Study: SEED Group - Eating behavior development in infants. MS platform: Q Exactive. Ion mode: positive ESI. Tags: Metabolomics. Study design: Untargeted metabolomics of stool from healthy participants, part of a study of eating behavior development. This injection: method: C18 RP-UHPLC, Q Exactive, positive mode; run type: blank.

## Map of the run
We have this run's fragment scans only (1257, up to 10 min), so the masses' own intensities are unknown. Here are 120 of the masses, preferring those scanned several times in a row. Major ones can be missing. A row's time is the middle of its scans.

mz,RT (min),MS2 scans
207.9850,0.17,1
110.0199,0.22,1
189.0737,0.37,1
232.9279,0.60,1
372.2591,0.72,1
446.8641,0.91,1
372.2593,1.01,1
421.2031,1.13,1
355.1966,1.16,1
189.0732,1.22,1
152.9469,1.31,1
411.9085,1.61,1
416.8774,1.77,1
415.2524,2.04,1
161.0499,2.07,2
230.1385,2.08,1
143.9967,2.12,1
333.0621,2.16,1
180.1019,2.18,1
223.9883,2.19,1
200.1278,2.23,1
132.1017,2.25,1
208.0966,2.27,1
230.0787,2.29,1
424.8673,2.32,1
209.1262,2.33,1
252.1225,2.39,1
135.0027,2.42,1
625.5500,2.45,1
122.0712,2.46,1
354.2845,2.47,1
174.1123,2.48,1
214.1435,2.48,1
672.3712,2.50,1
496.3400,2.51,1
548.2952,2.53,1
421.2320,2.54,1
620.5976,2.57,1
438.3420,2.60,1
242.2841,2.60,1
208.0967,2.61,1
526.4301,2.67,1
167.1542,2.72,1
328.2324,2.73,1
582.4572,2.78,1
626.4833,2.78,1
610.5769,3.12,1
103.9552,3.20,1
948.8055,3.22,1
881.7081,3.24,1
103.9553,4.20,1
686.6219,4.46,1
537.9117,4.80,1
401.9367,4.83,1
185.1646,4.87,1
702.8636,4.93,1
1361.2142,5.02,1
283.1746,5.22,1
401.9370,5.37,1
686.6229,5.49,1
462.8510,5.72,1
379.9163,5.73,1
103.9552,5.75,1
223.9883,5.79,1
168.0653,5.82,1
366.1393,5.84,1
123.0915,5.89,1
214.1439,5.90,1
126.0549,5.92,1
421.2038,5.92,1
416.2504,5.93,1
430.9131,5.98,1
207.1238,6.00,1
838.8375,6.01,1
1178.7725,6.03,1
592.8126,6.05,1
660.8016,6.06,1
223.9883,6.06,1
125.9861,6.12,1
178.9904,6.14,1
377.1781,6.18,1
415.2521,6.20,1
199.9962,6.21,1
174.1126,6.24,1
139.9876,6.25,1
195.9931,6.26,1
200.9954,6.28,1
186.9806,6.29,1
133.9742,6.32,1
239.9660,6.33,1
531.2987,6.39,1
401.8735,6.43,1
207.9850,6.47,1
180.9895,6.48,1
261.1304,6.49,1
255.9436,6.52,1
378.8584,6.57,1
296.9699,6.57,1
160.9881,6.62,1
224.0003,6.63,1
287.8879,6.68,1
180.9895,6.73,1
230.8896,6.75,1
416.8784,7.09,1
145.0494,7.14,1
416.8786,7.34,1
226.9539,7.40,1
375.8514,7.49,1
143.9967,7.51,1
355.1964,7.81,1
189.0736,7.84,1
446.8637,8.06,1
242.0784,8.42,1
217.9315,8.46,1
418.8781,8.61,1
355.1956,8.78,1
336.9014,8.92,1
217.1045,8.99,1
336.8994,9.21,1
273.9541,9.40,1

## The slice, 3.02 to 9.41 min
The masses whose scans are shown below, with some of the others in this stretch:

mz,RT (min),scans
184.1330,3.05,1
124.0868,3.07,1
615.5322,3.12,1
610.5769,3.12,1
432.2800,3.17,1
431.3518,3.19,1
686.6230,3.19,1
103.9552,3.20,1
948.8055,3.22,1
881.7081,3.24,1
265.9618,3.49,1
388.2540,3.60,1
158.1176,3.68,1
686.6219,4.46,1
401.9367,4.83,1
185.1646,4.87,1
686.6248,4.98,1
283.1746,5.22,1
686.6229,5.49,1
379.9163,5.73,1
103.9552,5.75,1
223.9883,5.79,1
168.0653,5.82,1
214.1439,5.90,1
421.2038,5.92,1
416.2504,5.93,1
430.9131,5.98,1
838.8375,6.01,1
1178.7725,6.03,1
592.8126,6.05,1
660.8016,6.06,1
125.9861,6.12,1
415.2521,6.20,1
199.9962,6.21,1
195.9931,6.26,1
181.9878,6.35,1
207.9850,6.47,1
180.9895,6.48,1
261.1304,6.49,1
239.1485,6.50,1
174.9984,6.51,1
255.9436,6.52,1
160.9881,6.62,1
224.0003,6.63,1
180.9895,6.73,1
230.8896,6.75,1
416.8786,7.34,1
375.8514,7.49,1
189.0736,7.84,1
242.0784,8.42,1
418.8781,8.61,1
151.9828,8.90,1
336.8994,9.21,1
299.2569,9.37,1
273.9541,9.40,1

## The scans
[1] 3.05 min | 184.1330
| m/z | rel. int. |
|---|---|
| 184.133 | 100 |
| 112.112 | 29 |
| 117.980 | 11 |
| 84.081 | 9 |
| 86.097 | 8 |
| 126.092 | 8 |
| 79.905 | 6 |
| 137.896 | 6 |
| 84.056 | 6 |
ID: Ion C10H18NO2+, likely [M+H]+ of C10H17NO2; structure open. Confidence 0.83.
Chance of each structure for C10H17NO2 [M+H]+: 2,8-dimethyl-1-oxa-8-azaspiro[4.5]decan-3-one, CC1OC2(CCN(C)CC2)CC1=O (30%) | something else (70%)
Peak assignments: 84.081 C5H10N+ loss of C5H8O2 | 86.097 C5H12N+ loss of C5H6O2 | 112.112 C7H14N+ loss of C3H4O2 | 126.092 C7H12NO+ loss of C3H6O | 184.133 C10H18NO2+ precursor

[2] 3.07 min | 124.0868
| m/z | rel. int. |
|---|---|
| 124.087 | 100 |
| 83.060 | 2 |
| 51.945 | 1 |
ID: Ion formula C6H10N3+; adduct and structure open. A better scan would help confirm this. Confidence 0.98.
Peak assignments: 83.060 C4H7N2+ loss of C2H3N | 124.087 C6H10N3+ precursor

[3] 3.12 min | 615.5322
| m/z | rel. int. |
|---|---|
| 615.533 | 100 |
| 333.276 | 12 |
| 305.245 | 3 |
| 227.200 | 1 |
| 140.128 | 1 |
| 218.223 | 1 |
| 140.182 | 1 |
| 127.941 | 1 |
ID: Best ion formula, uncertain: C38H72NaO4+. Confidence 0.83.
Peak assignments: 227.200 C14H27O2+ | 305.245 C18H34NaO2+ | 333.276 C20H38NaO2+ | 615.533 C38H72NaO4+ precursor

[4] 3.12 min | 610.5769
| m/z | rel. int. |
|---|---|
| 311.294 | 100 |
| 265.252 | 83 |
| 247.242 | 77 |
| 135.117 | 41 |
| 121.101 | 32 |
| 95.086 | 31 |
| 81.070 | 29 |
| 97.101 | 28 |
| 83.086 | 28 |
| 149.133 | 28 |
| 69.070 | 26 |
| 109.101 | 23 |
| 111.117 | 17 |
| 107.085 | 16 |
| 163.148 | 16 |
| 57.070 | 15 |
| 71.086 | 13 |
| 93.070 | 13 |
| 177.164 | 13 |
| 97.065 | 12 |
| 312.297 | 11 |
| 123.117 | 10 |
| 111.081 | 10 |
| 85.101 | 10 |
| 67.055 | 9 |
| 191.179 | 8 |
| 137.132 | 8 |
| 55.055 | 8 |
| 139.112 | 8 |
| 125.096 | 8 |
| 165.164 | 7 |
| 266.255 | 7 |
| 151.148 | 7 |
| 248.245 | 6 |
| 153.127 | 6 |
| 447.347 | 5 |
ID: [M+NH4]+ of C38H72O4; a weak lead is 2-[(Z)-octadec-9-enoyl]oxyethyl octadecanoate, CCCCCCCCC=CCCCCCCCC(=O)OCCOC(=O)CCCCCCCCCCCCCCCCC or something close to it. Confidence 0.52. Likely class: Fatty Acyls.
Peak assignments: 55.055 C4H7+ | 57.070 C4H9+ | 67.055 C5H7+ | 69.070 C5H9+ | 71.086 C5H11+ | 81.070 C6H9+ | 83.086 C6H11+ | 85.101 C6H13+ | 93.070 C7H9+ | 95.086 C7H11+ | 97.065 C6H9O+ | 97.101 C7H13+ | 107.085 C8H11+ | 109.101 C8H13+ | 111.081 C7H11O+ | 111.117 C8H15+ | 121.101 C9H13+ | 123.117 C9H15+ | 125.096 C8H13O+ | 135.117 C10H15+ | 137.132 C10H17+ | 139.112 C9H15O+ | 149.133 C11H17+ | 151.148 C11H19+ | 153.127 C10H17O+ | 163.148 C12H19+ | 165.164 C12H21+ | 177.164 C13H21+ | 191.179 C14H23+ | 247.242 C18H31+ | 265.252 C18H33O+ | 311.294 C20H39O2+

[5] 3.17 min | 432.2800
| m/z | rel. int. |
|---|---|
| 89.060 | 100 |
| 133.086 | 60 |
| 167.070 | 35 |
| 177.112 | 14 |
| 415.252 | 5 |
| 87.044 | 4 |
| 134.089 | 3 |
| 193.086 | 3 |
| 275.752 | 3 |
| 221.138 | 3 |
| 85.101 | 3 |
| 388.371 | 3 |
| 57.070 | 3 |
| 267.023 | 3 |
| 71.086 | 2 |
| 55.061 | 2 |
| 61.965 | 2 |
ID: Likely Nonaethylene glycol, OCCOCCOCCOCCOCCOCCOCCOCCOCCO (C18H38O10, [M+NH4]+). Confidence 0.85. Likely class: Organooxygen compounds.
Chance of each structure for C18H38O10 [M+NH4]+: Nonaethylene glycol, OCCOCCOCCOCCOCCOCCOCCOCCOCCO (85%) | something else (15%)
Peak assignments: 87.044 C4H7O2+ | 89.060 C4H9O2+ | 133.086 C6H13O3+ | 167.070 C9H11O3+ | 177.112 C8H17O4+ | 415.252 C18H39O10+ loss of NH3

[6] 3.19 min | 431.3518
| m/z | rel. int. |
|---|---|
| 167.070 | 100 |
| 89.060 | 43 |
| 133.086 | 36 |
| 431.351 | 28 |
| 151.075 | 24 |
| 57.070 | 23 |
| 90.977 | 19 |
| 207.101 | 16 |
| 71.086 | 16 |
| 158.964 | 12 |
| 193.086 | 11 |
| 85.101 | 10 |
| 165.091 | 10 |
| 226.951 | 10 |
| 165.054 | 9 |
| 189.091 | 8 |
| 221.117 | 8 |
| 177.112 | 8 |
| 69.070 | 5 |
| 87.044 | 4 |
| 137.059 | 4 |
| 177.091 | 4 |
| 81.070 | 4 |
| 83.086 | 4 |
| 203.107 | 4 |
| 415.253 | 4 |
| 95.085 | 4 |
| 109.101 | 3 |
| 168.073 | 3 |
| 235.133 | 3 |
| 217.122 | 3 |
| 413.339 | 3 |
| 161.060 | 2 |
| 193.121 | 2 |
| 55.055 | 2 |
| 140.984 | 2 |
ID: Best ion formula, uncertain: C28H47O3+. Confidence 0.73.
Chance of each structure for C28H46O3 [M+H]+: CC(=CCC1=C(O)C(C)=C(C)C(=O)C1=O)CCCC(C)CCCC(C)CCCC(C)C (14%) | CC1=C(C)C2=C(CCC(C)(CCCC(C)CCCC(C)CCCC(C)C)O2)C(=O)C1=O (10%) | COC1=C(CC=C(C)CCCC(C)CCCC(C)CCCC(C)C)C(=O)C(C)=CC1=O (6%) | something else (70%)
Peak assignments: 57.070 C4H9+ | 69.070 C5H9+ | 71.086 C5H11+ | 85.101 C6H13+ | 87.044 C4H7O2+ | 137.059 C8H9O2+ | 151.075 C9H11O2+ | 165.054 C9H9O3+ | 165.091 C10H13O2+ | 167.070 C9H11O3+ | 189.091 C12H13O2+ | 193.086 C11H13O3+ | 207.101 C12H15O3+ | 221.117 C13H17O3+ | 431.351 C28H47O3+ precursor

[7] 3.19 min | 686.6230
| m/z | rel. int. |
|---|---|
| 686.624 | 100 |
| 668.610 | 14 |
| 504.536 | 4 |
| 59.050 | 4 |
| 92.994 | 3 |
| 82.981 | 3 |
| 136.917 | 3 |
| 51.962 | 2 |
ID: Reads as inorganic or metal-containing ion. Confidence 0.65.

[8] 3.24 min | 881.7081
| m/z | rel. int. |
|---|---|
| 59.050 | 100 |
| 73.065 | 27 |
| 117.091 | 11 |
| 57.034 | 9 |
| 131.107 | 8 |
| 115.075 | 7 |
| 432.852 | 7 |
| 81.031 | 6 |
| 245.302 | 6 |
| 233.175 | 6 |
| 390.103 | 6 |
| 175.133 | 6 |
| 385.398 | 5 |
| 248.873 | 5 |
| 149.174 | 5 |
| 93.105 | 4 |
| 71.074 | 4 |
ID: Low-mass fragments fit 131.107 C7H15O2+, 117.091 C6H13O2+, 73.065 C4H9O+, 59.050 C3H7O+, 57.034 C3H5O+.

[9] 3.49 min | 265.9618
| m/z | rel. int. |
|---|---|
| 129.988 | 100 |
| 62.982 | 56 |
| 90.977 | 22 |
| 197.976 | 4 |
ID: Reads as inorganic or metal-containing ion. Confidence 0.80.

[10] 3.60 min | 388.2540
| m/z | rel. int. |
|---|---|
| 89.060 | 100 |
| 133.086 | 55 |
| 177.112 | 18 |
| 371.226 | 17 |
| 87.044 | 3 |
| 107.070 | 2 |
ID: Likely Octaethylene glycol, OCCOCCOCCOCCOCCOCCOCCOCCO (C16H34O9, [M+NH4]+). Confidence 0.90. Likely class: Organooxygen compounds.
Chance of each structure for C16H34O9 [M+NH4]+: Octaethylene glycol, OCCOCCOCCOCCOCCOCCOCCOCCO (90%) | something else (10%)
Peak assignments: 89.060 C4H9O2+ | 133.086 C6H13O3+ | 177.112 C8H17O4+ | 371.226 C16H35O9+ loss of NH3

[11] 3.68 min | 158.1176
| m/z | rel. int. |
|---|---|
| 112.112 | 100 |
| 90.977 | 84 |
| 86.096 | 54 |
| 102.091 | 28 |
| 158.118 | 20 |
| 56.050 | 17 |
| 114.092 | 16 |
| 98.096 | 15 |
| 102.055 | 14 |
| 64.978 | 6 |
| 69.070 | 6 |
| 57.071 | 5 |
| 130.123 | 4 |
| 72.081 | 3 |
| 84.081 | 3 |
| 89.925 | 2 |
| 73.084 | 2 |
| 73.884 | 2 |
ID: Ion C8H16NO2+, likely [M+H]+ of C8H15NO2; structure open. Confidence 0.90. Likely class: Carboxylic acids and derivatives.
Chance of each structure for C8H15NO2 [M+H]+: 2-(ethenylamino)-4-methylpentanoic acid, C=CNC(CC(C)C)C(=O)O (7%) | 2-methyl-4-(2-methylpropyl)-1,3-oxazolidin-5-one, CC(C)CC1NC(C)OC1=O (7%) | something else (86%)
Peak assignments: 56.050 C3H6N+ loss of C5H10O2 | 57.071 C4H9+ loss of C4H7NO2 | 69.070 C5H9+ loss of C3H7NO2 | 86.096 C5H12N+ loss of C3H4O2 | 98.096 C6H12N+ loss of C2H4O2 | 102.055 C4H8NO2+ loss of C4H8 | 102.091 C5H12NO+ loss of C3H4O | 112.112 C7H14N+ loss of CH2O2 | 114.092 C6H12NO+ loss of C2H4O | 130.123 C7H16NO+ loss of CO | 158.118 C8H16NO2+ precursor

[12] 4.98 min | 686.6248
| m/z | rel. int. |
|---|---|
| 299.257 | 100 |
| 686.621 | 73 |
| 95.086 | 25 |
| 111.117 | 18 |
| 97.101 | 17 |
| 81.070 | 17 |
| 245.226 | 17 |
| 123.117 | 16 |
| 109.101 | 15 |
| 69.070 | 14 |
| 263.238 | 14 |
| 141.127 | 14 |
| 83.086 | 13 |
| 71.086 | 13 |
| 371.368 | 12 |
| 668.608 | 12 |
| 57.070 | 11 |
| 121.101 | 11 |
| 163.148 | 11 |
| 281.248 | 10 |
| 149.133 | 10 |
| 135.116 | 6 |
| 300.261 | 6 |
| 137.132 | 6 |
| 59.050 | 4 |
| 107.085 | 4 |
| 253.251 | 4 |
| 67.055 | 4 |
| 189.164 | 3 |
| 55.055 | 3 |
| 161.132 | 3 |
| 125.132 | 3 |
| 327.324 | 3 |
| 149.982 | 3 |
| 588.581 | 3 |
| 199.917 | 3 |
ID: Low-mass fragments fit 163.148 C12H19+, 149.133 C11H17+, 141.127 C9H17O+, 137.132 C10H17+, 135.116 C10H15+, 123.117 C9H15+, 121.101 C9H13+, 111.117 C8H15+, 109.101 C8H13+, 97.101 C7H13+, 95.086 C7H11+, 83.086 C6H11+, 81.070 C6H9+, 71.086 C5H11+, 69.070 C5H9+, 57.070 C4H9+.

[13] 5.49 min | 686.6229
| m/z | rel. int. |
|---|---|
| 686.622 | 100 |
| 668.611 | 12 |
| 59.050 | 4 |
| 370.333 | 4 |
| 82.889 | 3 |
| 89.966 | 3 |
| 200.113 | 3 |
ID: Precursor loses H2O to 668.611. Low-mass fragments fit 59.050 C3H7O+.

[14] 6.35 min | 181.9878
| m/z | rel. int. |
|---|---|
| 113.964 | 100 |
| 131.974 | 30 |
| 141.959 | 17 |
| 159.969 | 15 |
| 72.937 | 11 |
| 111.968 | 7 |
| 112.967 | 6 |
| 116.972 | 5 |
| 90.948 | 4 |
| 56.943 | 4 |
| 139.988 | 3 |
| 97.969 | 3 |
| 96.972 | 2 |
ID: Reads as inorganic or metal-containing ion. Confidence 0.80.

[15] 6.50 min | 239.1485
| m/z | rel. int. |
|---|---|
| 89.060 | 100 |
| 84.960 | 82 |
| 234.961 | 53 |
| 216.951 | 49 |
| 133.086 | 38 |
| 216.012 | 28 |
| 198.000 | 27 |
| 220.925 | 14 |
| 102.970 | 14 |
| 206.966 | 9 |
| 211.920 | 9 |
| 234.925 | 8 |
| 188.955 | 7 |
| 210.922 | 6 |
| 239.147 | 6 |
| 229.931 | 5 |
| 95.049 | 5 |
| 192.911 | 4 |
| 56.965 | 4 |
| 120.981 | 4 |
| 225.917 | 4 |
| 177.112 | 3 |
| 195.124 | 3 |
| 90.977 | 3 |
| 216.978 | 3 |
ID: Likely pentaethylene glycol, OCCOCCOCCOCCOCCO (C10H22O6, [M+H]+). Some main peaks are unassigned, so the spectrum may be mixed.

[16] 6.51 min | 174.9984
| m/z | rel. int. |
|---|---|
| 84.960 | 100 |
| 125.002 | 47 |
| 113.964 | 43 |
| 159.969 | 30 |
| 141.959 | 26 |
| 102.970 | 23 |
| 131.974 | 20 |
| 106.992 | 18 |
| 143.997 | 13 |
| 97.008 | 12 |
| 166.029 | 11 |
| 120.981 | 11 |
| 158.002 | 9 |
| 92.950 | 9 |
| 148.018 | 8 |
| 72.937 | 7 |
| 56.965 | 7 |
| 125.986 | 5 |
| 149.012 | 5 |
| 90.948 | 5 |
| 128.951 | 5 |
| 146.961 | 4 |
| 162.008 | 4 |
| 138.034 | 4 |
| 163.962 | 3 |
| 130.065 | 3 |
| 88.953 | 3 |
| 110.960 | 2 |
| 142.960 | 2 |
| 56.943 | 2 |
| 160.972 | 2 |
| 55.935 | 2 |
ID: Reads as inorganic or metal-containing ion. Confidence 0.80.

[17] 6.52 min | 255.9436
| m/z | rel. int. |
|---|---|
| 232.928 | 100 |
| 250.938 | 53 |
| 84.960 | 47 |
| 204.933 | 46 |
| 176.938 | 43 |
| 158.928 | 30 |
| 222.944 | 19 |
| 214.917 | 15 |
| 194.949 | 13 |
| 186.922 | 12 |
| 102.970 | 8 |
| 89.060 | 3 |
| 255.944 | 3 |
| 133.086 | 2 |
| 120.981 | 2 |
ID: Reads as inorganic or metal-containing ion. Confidence 0.80.

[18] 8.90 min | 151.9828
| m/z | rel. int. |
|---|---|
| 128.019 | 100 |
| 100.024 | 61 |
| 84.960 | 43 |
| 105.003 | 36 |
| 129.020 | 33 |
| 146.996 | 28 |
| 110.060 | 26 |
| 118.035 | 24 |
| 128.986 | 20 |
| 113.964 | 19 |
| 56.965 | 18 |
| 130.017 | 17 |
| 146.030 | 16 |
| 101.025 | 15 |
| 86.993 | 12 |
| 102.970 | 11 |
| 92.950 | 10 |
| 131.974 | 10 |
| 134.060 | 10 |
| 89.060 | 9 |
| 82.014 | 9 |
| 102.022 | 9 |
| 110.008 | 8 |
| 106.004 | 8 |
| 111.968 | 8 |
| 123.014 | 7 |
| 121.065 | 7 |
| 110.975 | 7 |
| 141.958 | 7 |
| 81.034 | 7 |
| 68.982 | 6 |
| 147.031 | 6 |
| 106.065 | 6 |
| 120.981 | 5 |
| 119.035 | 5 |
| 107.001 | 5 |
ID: Unassigned.

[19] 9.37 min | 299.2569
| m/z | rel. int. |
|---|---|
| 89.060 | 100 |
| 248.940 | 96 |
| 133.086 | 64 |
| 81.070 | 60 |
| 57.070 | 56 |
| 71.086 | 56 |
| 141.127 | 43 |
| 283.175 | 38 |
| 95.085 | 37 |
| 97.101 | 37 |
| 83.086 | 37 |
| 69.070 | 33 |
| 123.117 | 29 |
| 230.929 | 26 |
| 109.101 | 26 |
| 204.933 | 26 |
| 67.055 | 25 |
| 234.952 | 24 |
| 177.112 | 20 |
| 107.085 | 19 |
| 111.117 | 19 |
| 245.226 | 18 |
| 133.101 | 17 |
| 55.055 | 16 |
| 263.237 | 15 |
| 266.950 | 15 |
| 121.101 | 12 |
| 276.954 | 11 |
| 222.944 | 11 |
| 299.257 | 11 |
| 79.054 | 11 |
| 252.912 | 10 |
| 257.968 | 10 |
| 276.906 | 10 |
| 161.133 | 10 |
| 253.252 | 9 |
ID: Ion C18H35O3+, likely [M+H]+ of C18H34O3; structure open. Confidence 0.80.
Peak assignments: 55.055 C4H7+ | 57.070 C4H9+ | 67.055 C5H7+ | 69.070 C5H9+ | 71.086 C5H11+ | 79.054 C6H7+ | 81.070 C6H9+ | 83.086 C6H11+ | 95.085 C7H11+ | 97.101 C7H13+ | 107.085 C8H11+ | 109.101 C8H13+ loss of C10H22O3 | 111.117 C8H15+ loss of C10H20O3 | 121.101 C9H13+ | 123.117 C9H15+ loss of C9H20O3 | 133.101 C10H13+ | 141.127 C9H17O+ loss of C9H18O2 | 161.133 C12H17+ | 245.226 C18H29+ loss of 3 H2O | 253.252 C17H33O+ loss of CH2O2 | 263.237 C18H31O+ loss of 2 H2O | 299.257 C18H35O3+ precursor

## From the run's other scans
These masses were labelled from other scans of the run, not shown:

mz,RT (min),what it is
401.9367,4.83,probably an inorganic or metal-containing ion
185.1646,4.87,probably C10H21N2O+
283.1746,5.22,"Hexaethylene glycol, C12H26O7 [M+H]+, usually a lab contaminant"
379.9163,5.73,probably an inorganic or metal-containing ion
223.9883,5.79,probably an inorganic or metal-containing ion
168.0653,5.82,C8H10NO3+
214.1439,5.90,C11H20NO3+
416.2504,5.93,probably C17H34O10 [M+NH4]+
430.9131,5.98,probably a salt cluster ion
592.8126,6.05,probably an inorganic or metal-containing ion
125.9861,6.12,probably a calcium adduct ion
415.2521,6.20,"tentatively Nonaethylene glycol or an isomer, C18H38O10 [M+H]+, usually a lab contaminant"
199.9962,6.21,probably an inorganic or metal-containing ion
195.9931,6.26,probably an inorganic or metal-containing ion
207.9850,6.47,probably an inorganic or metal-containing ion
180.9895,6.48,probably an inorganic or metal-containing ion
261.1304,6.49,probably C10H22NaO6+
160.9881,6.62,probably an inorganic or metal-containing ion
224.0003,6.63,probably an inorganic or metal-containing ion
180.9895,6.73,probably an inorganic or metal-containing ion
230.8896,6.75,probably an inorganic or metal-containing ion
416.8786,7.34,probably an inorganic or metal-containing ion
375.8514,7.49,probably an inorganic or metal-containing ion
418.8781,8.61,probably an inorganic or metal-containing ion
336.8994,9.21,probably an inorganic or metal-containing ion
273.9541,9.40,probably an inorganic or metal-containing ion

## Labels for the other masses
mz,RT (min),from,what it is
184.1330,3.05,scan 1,probably C10H17NO2 [M+H]+
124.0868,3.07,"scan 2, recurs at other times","probably C6H10N3+ (perhaps background, or a peak's tail)"
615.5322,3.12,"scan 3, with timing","probably [M+Na]+ of the molecule that gives 610.5769 (C38H72O4), usually a lab contaminant"
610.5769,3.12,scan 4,"tentatively 2-[(Z)-octadec-9-enoyl]oxyethyl octadecanoate or an isomer, C38H72O4 [M+NH4]+, usually a lab contaminant"
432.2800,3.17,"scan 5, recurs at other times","likely Nonaethylene glycol, C18H38O10 [M+NH4]+, usually a lab contaminant (perhaps background, or a peak's tail)"
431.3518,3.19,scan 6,tentatively C28H47O3+
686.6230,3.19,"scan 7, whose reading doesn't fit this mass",not assigned
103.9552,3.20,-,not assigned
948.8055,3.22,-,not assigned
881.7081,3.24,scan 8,not assigned
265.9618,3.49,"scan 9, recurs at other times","probably an inorganic or metal-containing ion (perhaps background, or a peak's tail)"
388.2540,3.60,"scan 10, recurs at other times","likely Octaethylene glycol, C16H34O9 [M+NH4]+, usually a lab contaminant (perhaps background, or a peak's tail)"
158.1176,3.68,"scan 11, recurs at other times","probably C8H15NO2 [M+H]+ (perhaps background, or a peak's tail)"
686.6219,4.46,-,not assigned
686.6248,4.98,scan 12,not assigned
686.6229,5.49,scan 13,not assigned
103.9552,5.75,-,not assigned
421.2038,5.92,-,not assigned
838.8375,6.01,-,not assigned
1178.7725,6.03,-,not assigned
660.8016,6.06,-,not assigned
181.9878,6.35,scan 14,probably an inorganic or metal-containing ion
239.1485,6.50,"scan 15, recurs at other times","likely pentaethylene glycol, C10H22O6 [M+H]+ (the spectrum may be mixed), usually a lab contaminant (perhaps background, or a peak's tail)"
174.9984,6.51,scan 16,probably an inorganic or metal-containing ion
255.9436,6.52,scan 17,probably an inorganic or metal-containing ion
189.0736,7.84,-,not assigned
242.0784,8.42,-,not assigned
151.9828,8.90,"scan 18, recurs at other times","not assigned (perhaps background, or a peak's tail)"
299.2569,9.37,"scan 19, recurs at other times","probably C18H34O3 [M+H]+ (perhaps background, or a peak's tail)"

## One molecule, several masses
- At 3.12 min, 2 masses probably come from one molecule, tentatively 2-[(Z)-octadec-9-enoyl]oxyethyl octadecanoate or an isomer (C38H72O4), usually a lab contaminant: 610.5769 [M+NH4]+ and 615.5322 [M+Na]+.